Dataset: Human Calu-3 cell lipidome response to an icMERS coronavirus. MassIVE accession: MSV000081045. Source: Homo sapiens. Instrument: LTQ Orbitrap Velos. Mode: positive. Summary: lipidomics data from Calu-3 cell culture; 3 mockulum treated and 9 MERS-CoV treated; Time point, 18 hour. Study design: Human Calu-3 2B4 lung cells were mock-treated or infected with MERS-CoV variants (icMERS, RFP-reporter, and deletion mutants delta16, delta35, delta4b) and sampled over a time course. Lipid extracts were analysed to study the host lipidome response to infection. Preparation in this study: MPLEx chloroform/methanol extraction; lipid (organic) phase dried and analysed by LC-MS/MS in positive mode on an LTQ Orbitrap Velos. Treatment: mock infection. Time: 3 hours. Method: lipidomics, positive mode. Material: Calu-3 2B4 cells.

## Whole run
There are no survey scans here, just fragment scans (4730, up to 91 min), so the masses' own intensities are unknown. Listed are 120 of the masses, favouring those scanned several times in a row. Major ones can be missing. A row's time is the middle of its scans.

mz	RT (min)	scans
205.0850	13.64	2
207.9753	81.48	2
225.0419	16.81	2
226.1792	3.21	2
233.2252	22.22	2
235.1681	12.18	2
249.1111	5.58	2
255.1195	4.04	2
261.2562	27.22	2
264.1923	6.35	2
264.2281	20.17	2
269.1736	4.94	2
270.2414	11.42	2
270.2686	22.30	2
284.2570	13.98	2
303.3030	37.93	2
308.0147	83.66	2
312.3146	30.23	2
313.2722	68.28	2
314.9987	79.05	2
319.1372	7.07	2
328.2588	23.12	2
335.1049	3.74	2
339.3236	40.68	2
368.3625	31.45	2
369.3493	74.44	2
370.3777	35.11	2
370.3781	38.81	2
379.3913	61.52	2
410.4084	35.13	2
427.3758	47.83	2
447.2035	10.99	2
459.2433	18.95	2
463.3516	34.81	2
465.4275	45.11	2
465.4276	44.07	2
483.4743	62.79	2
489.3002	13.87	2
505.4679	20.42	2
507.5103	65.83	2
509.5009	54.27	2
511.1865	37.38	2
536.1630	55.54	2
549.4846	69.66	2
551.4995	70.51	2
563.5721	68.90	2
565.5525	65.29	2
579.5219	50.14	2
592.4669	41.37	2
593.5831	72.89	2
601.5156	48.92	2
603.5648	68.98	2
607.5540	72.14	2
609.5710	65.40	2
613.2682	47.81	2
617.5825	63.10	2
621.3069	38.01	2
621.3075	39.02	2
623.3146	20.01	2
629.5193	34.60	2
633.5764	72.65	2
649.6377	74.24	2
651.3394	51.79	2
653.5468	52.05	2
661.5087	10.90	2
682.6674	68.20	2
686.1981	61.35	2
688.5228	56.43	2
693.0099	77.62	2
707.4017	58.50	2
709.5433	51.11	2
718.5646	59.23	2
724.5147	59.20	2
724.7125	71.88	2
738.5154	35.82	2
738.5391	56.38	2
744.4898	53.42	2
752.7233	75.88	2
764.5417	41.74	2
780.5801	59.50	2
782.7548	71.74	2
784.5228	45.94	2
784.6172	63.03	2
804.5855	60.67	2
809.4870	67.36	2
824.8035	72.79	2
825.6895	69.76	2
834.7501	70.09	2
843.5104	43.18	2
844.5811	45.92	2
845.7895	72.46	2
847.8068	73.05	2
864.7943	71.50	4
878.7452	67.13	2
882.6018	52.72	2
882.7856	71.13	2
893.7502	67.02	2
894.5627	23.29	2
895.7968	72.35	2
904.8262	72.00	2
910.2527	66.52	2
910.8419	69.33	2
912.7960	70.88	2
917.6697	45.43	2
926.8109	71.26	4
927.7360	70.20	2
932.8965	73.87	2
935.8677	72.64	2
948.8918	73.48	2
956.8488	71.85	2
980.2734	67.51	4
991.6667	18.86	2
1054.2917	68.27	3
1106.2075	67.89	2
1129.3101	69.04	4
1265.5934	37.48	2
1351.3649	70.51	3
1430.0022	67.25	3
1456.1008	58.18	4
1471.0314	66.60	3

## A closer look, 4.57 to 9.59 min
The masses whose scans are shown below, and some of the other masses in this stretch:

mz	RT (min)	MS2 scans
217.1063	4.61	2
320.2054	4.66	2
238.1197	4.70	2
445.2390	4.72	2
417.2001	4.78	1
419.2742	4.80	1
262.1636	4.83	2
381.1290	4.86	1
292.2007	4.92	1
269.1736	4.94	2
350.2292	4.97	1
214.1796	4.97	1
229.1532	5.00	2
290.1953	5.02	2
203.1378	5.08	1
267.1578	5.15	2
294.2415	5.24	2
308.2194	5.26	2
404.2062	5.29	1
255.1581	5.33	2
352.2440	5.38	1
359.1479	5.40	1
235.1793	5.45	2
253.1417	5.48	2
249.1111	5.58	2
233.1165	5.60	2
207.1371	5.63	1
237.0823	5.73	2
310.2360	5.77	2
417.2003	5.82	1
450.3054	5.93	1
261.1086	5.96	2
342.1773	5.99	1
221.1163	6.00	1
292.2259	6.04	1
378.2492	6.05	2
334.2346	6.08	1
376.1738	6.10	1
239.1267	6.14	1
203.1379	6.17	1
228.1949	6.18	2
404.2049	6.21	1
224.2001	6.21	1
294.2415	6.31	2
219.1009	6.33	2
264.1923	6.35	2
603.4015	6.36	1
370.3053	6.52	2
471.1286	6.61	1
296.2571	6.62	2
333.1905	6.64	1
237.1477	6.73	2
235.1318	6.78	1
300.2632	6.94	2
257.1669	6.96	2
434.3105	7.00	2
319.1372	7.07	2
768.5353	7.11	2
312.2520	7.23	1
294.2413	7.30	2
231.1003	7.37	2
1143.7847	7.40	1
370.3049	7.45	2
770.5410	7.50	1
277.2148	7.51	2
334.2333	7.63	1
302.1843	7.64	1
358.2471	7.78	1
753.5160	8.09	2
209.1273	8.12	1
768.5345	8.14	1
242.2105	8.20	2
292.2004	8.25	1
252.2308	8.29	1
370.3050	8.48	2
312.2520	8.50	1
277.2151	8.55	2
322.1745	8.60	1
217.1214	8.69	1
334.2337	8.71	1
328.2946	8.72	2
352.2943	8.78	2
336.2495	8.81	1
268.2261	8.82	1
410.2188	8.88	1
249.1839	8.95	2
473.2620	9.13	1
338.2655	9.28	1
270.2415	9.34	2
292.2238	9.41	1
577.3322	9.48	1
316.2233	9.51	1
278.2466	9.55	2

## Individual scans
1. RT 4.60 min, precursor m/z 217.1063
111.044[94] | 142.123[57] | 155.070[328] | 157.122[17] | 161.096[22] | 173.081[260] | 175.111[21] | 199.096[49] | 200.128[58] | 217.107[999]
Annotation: Precursor loses H2O to 199.096. Tentative composition C10H17O5+. The call may need more than this one scan. Confidence 0.57.
Possible structures (probability): bis(2-hydroxyethyl) hexanedioate, O=C(CCCCC(=O)OCCO)OCCO as [M+H-H2O]+ (0.07); Lactone G (AA-DEG), O=C1CCCCC(=O)OCCOCCO1 as [M+H]+ (0.07); 6-[2-(2-hydroxyethoxy)ethoxy]-6-oxohexanoic acid, O=C(O)CCCCC(=O)OCCOCCO as [M+H-H2O]+ (0.05); not listed (0.81)

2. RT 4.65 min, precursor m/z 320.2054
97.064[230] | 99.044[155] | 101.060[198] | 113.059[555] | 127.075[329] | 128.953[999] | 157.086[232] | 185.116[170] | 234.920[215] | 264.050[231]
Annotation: Low-mass fragments fit 157.086 C8H13O3+, 101.060 C5H9O2+, 99.044 C5H7O2+, 97.064 C6H9O+. No confident formula. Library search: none.

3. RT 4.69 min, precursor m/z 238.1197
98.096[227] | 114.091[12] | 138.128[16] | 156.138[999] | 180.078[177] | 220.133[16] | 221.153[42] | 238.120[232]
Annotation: Low-mass fragments fit 156.138 C9H18NO+, 98.096 C6H12N+. No confident formula. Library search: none.

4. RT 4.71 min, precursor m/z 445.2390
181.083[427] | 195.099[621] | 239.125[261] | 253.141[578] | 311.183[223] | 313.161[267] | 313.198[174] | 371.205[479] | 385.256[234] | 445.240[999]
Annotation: Precursor loses C5H8O4 to 313.198. Assigned product ions: 253.141 C12H22NaO4+, 195.099 C9H16NaO3+, 181.083 C8H14NaO3+. Tentative composition C20H38NaO9+. Confidence 0.69.

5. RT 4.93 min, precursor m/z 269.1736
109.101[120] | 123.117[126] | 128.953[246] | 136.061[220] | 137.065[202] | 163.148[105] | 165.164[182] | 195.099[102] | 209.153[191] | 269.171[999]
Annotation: Precursor loses C2H4O2 to 209.153, C6H10O4 to 123.117. Low-mass fragments fit 165.164 C12H21+, 163.148 C12H19+, 136.061 C5H6N5+, 123.117 C9H15+, 109.101 C8H13+. No confident formula. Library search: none.

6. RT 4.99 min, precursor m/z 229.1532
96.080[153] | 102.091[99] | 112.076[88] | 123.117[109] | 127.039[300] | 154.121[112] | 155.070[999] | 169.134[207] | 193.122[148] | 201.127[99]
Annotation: Precursor loses C2H4O2 to 169.134. Ion formula C11H21N2O3+; adduct and structure open. This scan alone may not settle the call. Confidence 0.91.

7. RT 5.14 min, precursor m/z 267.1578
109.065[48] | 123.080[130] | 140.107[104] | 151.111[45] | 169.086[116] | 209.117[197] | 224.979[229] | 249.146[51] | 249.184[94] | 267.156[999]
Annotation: Low-mass fragments fit 123.080 C8H11O+, 109.065 C7H9O+. No confident formula. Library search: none.

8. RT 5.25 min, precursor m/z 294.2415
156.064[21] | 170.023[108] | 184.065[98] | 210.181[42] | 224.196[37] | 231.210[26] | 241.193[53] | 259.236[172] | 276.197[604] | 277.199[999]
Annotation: Tentative composition C18H32NO2+. Some main peaks are unassigned, so the spectrum may be mixed.

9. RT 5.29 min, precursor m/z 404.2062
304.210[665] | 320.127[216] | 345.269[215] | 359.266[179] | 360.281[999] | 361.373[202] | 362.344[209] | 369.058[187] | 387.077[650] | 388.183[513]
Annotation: Tentative composition C22H30NO6+. This scan alone may not settle the call. Some main peaks are unassigned, so the spectrum may be mixed.

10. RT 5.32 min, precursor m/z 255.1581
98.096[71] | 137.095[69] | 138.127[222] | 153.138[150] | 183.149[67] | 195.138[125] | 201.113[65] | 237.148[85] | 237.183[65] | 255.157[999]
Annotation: Precursor loses H2O to 237.148, C2H4O2 to 195.138. Tentative composition C14H23O4+. This scan alone may not settle the call.

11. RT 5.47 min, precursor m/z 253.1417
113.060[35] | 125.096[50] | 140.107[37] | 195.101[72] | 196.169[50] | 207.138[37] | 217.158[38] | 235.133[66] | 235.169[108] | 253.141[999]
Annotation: Precursor loses H2O to 235.133, CH2O2 to 207.138. Low-mass fragments fit 125.096 C8H13O+, 113.060 C6H9O2+. No confident formula. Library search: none.

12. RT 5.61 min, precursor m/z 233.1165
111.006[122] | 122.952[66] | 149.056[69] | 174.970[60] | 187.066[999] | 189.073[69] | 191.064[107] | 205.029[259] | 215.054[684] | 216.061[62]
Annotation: Ion formula C14H17O3+; adduct and structure open. This scan alone may not settle the call. Some main peaks are unassigned, so the spectrum may be mixed.

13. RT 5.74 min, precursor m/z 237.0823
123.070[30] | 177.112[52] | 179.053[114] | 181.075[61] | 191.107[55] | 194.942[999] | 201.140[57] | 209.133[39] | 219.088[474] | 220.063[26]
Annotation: Likely inorganic or metal-containing ion. This scan alone may not settle the call. Confidence 0.91.

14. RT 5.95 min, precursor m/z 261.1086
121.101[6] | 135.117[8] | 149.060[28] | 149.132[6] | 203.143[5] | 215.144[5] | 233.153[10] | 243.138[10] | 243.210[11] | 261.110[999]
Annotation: Tentative composition C13H18NaO4+. This ion alone may not settle the call. Confidence 0.87.

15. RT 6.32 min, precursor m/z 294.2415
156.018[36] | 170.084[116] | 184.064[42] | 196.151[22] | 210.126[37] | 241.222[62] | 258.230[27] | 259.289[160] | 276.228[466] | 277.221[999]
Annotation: Tentative composition C18H32NO2+. Some main peaks are unassigned, so the spectrum may be mixed.

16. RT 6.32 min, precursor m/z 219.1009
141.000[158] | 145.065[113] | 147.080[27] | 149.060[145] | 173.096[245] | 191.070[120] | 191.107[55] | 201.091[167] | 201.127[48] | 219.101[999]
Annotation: Peaks explained: 201.091 C13H13O2+, 191.070 C11H11O3+, 173.096 C12H13O+, 149.060 C9H9O2+. Ion formula C13H15O3+; adduct and structure open. Confidence 1.00.

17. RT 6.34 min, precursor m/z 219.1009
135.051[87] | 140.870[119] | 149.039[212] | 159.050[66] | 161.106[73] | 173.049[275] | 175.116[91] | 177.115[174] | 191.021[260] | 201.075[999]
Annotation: Ion formula C13H15O3+; adduct and structure open. This scan alone may not settle the call. Some main peaks are unassigned, so the spectrum may be mixed.

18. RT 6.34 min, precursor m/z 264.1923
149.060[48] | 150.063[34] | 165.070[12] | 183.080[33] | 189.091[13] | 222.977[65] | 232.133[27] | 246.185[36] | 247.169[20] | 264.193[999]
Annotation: No confident formula. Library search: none.

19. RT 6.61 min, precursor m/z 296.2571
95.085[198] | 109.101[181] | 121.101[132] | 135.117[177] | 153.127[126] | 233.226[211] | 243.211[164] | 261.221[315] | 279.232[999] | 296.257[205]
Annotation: Assigned ions: 279.232 C18H31O2+, 261.221 C18H29O+, 233.226 C17H29+, 135.117 C10H15+, 109.101 C8H13+, 95.085 C7H11+. Ion formula C18H34NO2+; adduct and structure open. Confidence 0.99.

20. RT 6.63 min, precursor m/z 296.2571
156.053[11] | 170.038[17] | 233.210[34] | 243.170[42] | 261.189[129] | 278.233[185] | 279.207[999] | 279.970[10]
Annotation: Ion formula C18H34NO2+; adduct and structure open. This scan alone may not settle the call. Some main peaks are unassigned, so the spectrum may be mixed.

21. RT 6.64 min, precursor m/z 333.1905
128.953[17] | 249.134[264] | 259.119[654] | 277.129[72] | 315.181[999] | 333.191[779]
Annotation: Likely formula C17H24N4O3 ([M+H]+, ion C17H25N4O3+). Confidence 0.99.
Possible structures for C17H24N4O3 [M+H]+ (probability): CN(C)c1cc2c(cc1NC(=O)C(C)(C)C)n(C)c(=O)c(=O)n2C (0.13); CC(C)c1cnc2c(c1NC(=O)C(C)(C)C)c(=O)n(C)c(=O)n2C (0.07); CCCc1cnc2c(c1NC(=O)C(C)(C)C)c(=O)n(C)c(=O)n2C (0.05); not listed (0.75)

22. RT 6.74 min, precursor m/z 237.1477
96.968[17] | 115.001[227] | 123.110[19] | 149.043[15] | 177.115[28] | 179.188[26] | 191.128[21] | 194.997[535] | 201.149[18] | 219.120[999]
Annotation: Ion formula C14H21O3+; adduct and structure open. This scan alone may not settle the call. Some main peaks are unassigned, so the spectrum may be mixed.

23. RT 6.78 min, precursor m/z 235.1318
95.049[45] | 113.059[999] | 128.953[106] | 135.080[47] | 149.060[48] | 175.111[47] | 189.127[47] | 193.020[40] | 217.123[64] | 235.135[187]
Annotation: Fragment formulas: 217.123 C14H17O2+, 149.060 C9H9O2+, 113.059 C6H9O2+. Ion formula C14H19O3+; adduct and structure open. Confidence 0.99.

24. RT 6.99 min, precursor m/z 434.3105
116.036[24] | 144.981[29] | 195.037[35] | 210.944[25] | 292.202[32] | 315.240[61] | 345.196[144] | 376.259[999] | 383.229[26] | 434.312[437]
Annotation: Likely formula C23H39N5O3 ([M+H]+, ion C23H40N5O3+). This scan alone may not settle the call. Confidence 0.71.

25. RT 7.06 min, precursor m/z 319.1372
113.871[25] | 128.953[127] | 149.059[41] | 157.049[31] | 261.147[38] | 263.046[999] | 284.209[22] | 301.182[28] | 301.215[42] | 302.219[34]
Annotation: Tentative composition C14H23O8+. This ion alone may not settle the call.

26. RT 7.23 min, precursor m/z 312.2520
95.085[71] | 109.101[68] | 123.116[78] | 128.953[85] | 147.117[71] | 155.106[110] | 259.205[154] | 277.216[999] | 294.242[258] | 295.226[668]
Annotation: Ion formula C18H34NO3+; adduct and structure open. Confidence 1.00.

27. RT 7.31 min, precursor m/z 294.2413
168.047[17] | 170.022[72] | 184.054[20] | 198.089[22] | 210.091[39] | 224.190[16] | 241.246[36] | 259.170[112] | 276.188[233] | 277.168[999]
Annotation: Ion formula C18H32NO2+; adduct and structure open. This scan alone may not settle the call. Some main peaks are unassigned, so the spectrum may be mixed.

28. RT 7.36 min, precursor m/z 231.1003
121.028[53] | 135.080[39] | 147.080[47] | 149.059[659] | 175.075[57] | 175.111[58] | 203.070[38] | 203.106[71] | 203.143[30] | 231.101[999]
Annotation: Ion formula C14H15O3+; adduct and structure open. Confidence 1.00.

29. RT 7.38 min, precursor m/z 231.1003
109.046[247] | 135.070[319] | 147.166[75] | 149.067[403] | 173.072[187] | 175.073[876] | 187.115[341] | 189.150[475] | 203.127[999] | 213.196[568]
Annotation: Ion formula C14H15O3+; adduct and structure open. This scan alone may not settle the call. Some main peaks are unassigned, so the spectrum may be mixed.

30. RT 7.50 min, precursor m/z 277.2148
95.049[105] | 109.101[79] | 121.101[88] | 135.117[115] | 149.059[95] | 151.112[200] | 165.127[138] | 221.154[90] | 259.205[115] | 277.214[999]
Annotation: Ion formula C18H29O2+; adduct and structure open. Confidence 1.00.

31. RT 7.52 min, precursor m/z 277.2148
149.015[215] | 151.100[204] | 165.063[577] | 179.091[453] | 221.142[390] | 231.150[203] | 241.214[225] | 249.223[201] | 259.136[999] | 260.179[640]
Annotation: Ion formula C18H29O2+; adduct and structure open. This scan alone may not settle the call. Some main peaks are unassigned, so the spectrum may be mixed.

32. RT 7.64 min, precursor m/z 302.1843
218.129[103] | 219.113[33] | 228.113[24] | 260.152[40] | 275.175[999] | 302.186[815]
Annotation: Likely formula C17H23N3O2 ([M+H]+, ion C17H24N3O2+). Confidence 0.95.

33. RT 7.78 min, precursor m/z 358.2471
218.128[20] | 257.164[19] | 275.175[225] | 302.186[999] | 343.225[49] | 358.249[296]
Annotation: Peaks explained: 302.186 C17H24N3O2+, 275.175 C16H23N2O2+. Likely formula C21H31N3O2 ([M+H]+, ion C21H32N3O2+). Confidence 0.97.

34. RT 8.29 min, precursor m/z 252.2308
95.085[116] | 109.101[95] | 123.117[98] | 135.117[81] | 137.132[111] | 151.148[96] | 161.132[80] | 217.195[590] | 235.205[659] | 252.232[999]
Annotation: Ion formula C16H30NO+; adduct and structure open. Confidence 0.98. Class: Fatty Acyls.

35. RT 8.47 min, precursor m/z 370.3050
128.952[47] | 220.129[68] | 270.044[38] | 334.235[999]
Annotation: Tentative composition C20H40N3O3+. This scan alone may not settle the call. Some main peaks are unassigned, so the spectrum may be mixed.

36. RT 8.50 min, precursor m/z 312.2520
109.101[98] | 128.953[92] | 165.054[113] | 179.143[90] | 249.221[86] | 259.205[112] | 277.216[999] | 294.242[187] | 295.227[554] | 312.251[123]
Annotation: Ion formula C18H34NO3+; adduct and structure open. Confidence 1.00.

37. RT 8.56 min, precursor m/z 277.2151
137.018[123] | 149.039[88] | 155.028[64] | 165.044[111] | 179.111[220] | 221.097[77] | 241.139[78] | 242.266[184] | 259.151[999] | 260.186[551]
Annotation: Ion formula C18H29O2+; adduct and structure open. This scan alone may not settle the call. Some main peaks are unassigned, so the spectrum may be mixed.

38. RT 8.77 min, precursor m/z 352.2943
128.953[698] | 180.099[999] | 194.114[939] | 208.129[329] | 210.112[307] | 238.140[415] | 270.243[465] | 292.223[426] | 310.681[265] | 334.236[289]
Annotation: Tentative composition C20H38N3O2+. This scan alone may not settle the call.

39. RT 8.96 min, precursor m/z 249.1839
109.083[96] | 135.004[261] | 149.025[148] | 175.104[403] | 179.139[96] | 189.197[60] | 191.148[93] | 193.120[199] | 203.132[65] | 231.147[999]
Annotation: Ion formula C16H25O2+; adduct and structure open. This scan alone may not settle the call. Some main peaks are unassigned, so the spectrum may be mixed.

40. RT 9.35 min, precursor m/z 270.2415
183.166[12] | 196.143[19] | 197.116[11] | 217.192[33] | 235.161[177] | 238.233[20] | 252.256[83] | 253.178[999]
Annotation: Ion formula C16H32NO2+; adduct and structure open. Some main peaks are unassigned, so the spectrum may be mixed.

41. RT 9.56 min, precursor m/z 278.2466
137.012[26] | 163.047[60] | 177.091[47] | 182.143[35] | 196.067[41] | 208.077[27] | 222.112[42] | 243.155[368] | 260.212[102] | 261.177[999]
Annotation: Ion formula C18H32NO+; adduct and structure open. This scan alone may not settle the call. Some main peaks are unassigned, so the spectrum may be mixed.

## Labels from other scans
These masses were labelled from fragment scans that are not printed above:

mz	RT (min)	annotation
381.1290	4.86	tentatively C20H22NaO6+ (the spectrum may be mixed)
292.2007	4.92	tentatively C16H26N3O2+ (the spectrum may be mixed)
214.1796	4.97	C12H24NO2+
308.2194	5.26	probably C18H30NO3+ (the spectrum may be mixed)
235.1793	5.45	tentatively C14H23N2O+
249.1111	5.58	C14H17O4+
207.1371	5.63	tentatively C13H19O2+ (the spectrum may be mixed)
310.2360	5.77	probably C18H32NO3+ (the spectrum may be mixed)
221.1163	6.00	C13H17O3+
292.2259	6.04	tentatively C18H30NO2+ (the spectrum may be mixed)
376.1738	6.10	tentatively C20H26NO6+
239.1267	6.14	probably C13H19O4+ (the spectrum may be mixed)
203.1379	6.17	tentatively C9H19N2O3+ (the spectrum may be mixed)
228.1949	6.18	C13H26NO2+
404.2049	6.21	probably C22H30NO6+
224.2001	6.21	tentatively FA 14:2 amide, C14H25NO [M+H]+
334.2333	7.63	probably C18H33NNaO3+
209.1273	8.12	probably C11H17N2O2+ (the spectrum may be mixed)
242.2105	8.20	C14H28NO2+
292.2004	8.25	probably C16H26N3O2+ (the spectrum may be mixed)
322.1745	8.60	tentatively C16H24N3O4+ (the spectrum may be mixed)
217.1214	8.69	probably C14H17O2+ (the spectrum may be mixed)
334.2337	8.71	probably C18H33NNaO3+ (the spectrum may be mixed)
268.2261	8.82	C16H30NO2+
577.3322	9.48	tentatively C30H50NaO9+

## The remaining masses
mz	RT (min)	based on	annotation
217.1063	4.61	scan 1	tentatively C10H17O5+
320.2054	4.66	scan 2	unknown
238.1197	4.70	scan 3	unknown
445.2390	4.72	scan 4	tentatively C20H38NaO9+
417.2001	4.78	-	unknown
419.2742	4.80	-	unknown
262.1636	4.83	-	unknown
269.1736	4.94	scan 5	unknown
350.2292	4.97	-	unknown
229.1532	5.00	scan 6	probably C11H21N2O3+
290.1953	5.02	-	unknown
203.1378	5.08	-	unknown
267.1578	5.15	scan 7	unknown
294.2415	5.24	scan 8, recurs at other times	tentatively C18H32NO2+ (the spectrum may be mixed) (perhaps background, or a peak's tail)
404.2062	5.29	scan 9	tentatively C22H30NO6+ (the spectrum may be mixed)
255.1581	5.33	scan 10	tentatively C14H23O4+
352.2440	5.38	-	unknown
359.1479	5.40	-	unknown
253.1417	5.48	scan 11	unknown
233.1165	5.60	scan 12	probably C14H17O3+ (the spectrum may be mixed)
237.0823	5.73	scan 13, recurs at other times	probably an inorganic or metal-containing ion (perhaps background, or a peak's tail)
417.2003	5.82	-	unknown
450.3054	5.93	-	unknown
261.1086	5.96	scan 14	tentatively C13H18NaO4+
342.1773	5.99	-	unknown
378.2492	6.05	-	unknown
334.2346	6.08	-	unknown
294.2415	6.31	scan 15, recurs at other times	tentatively C18H32NO2+ (the spectrum may be mixed) (perhaps background, or a peak's tail)
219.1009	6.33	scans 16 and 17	C13H15O3+
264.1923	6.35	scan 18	unknown
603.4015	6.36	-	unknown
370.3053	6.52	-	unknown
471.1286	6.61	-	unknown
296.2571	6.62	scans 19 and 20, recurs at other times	C18H34NO2+ (perhaps background, or a peak's tail)
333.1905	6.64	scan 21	probably C17H24N4O3 [M+H]+
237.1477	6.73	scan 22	probably C14H21O3+ (the spectrum may be mixed)
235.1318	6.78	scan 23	C14H19O3+
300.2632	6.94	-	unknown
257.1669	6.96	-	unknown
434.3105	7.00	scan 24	probably C23H39N5O3 [M+H]+
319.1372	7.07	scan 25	tentatively C14H23O8+
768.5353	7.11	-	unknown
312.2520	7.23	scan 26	C18H34NO3+
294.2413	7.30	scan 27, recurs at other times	probably C18H32NO2+ (the spectrum may be mixed) (perhaps background, or a peak's tail)
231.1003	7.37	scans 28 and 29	C14H15O3+
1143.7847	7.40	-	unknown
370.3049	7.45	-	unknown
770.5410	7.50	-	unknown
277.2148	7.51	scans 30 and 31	C18H29O2+
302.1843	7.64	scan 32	probably C17H23N3O2 [M+H]+
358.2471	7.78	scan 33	probably C21H31N3O2 [M+H]+
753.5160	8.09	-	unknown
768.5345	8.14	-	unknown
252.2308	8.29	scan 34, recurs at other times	C16H30NO+ (perhaps background, or a peak's tail)
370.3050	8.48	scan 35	tentatively C20H40N3O3+ (the spectrum may be mixed)
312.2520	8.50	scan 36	C18H34NO3+
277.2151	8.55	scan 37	probably C18H29O2+ (the spectrum may be mixed)
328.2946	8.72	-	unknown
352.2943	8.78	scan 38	tentatively C20H38N3O2+
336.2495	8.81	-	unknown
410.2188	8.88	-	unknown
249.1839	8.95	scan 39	probably C16H25O2+ (the spectrum may be mixed)
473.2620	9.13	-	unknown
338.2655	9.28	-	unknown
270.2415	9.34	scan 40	probably C16H32NO2+ (the spectrum may be mixed)
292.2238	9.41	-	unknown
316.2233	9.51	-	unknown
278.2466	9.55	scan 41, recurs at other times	probably C18H32NO+ (the spectrum may be mixed) (perhaps background, or a peak's tail)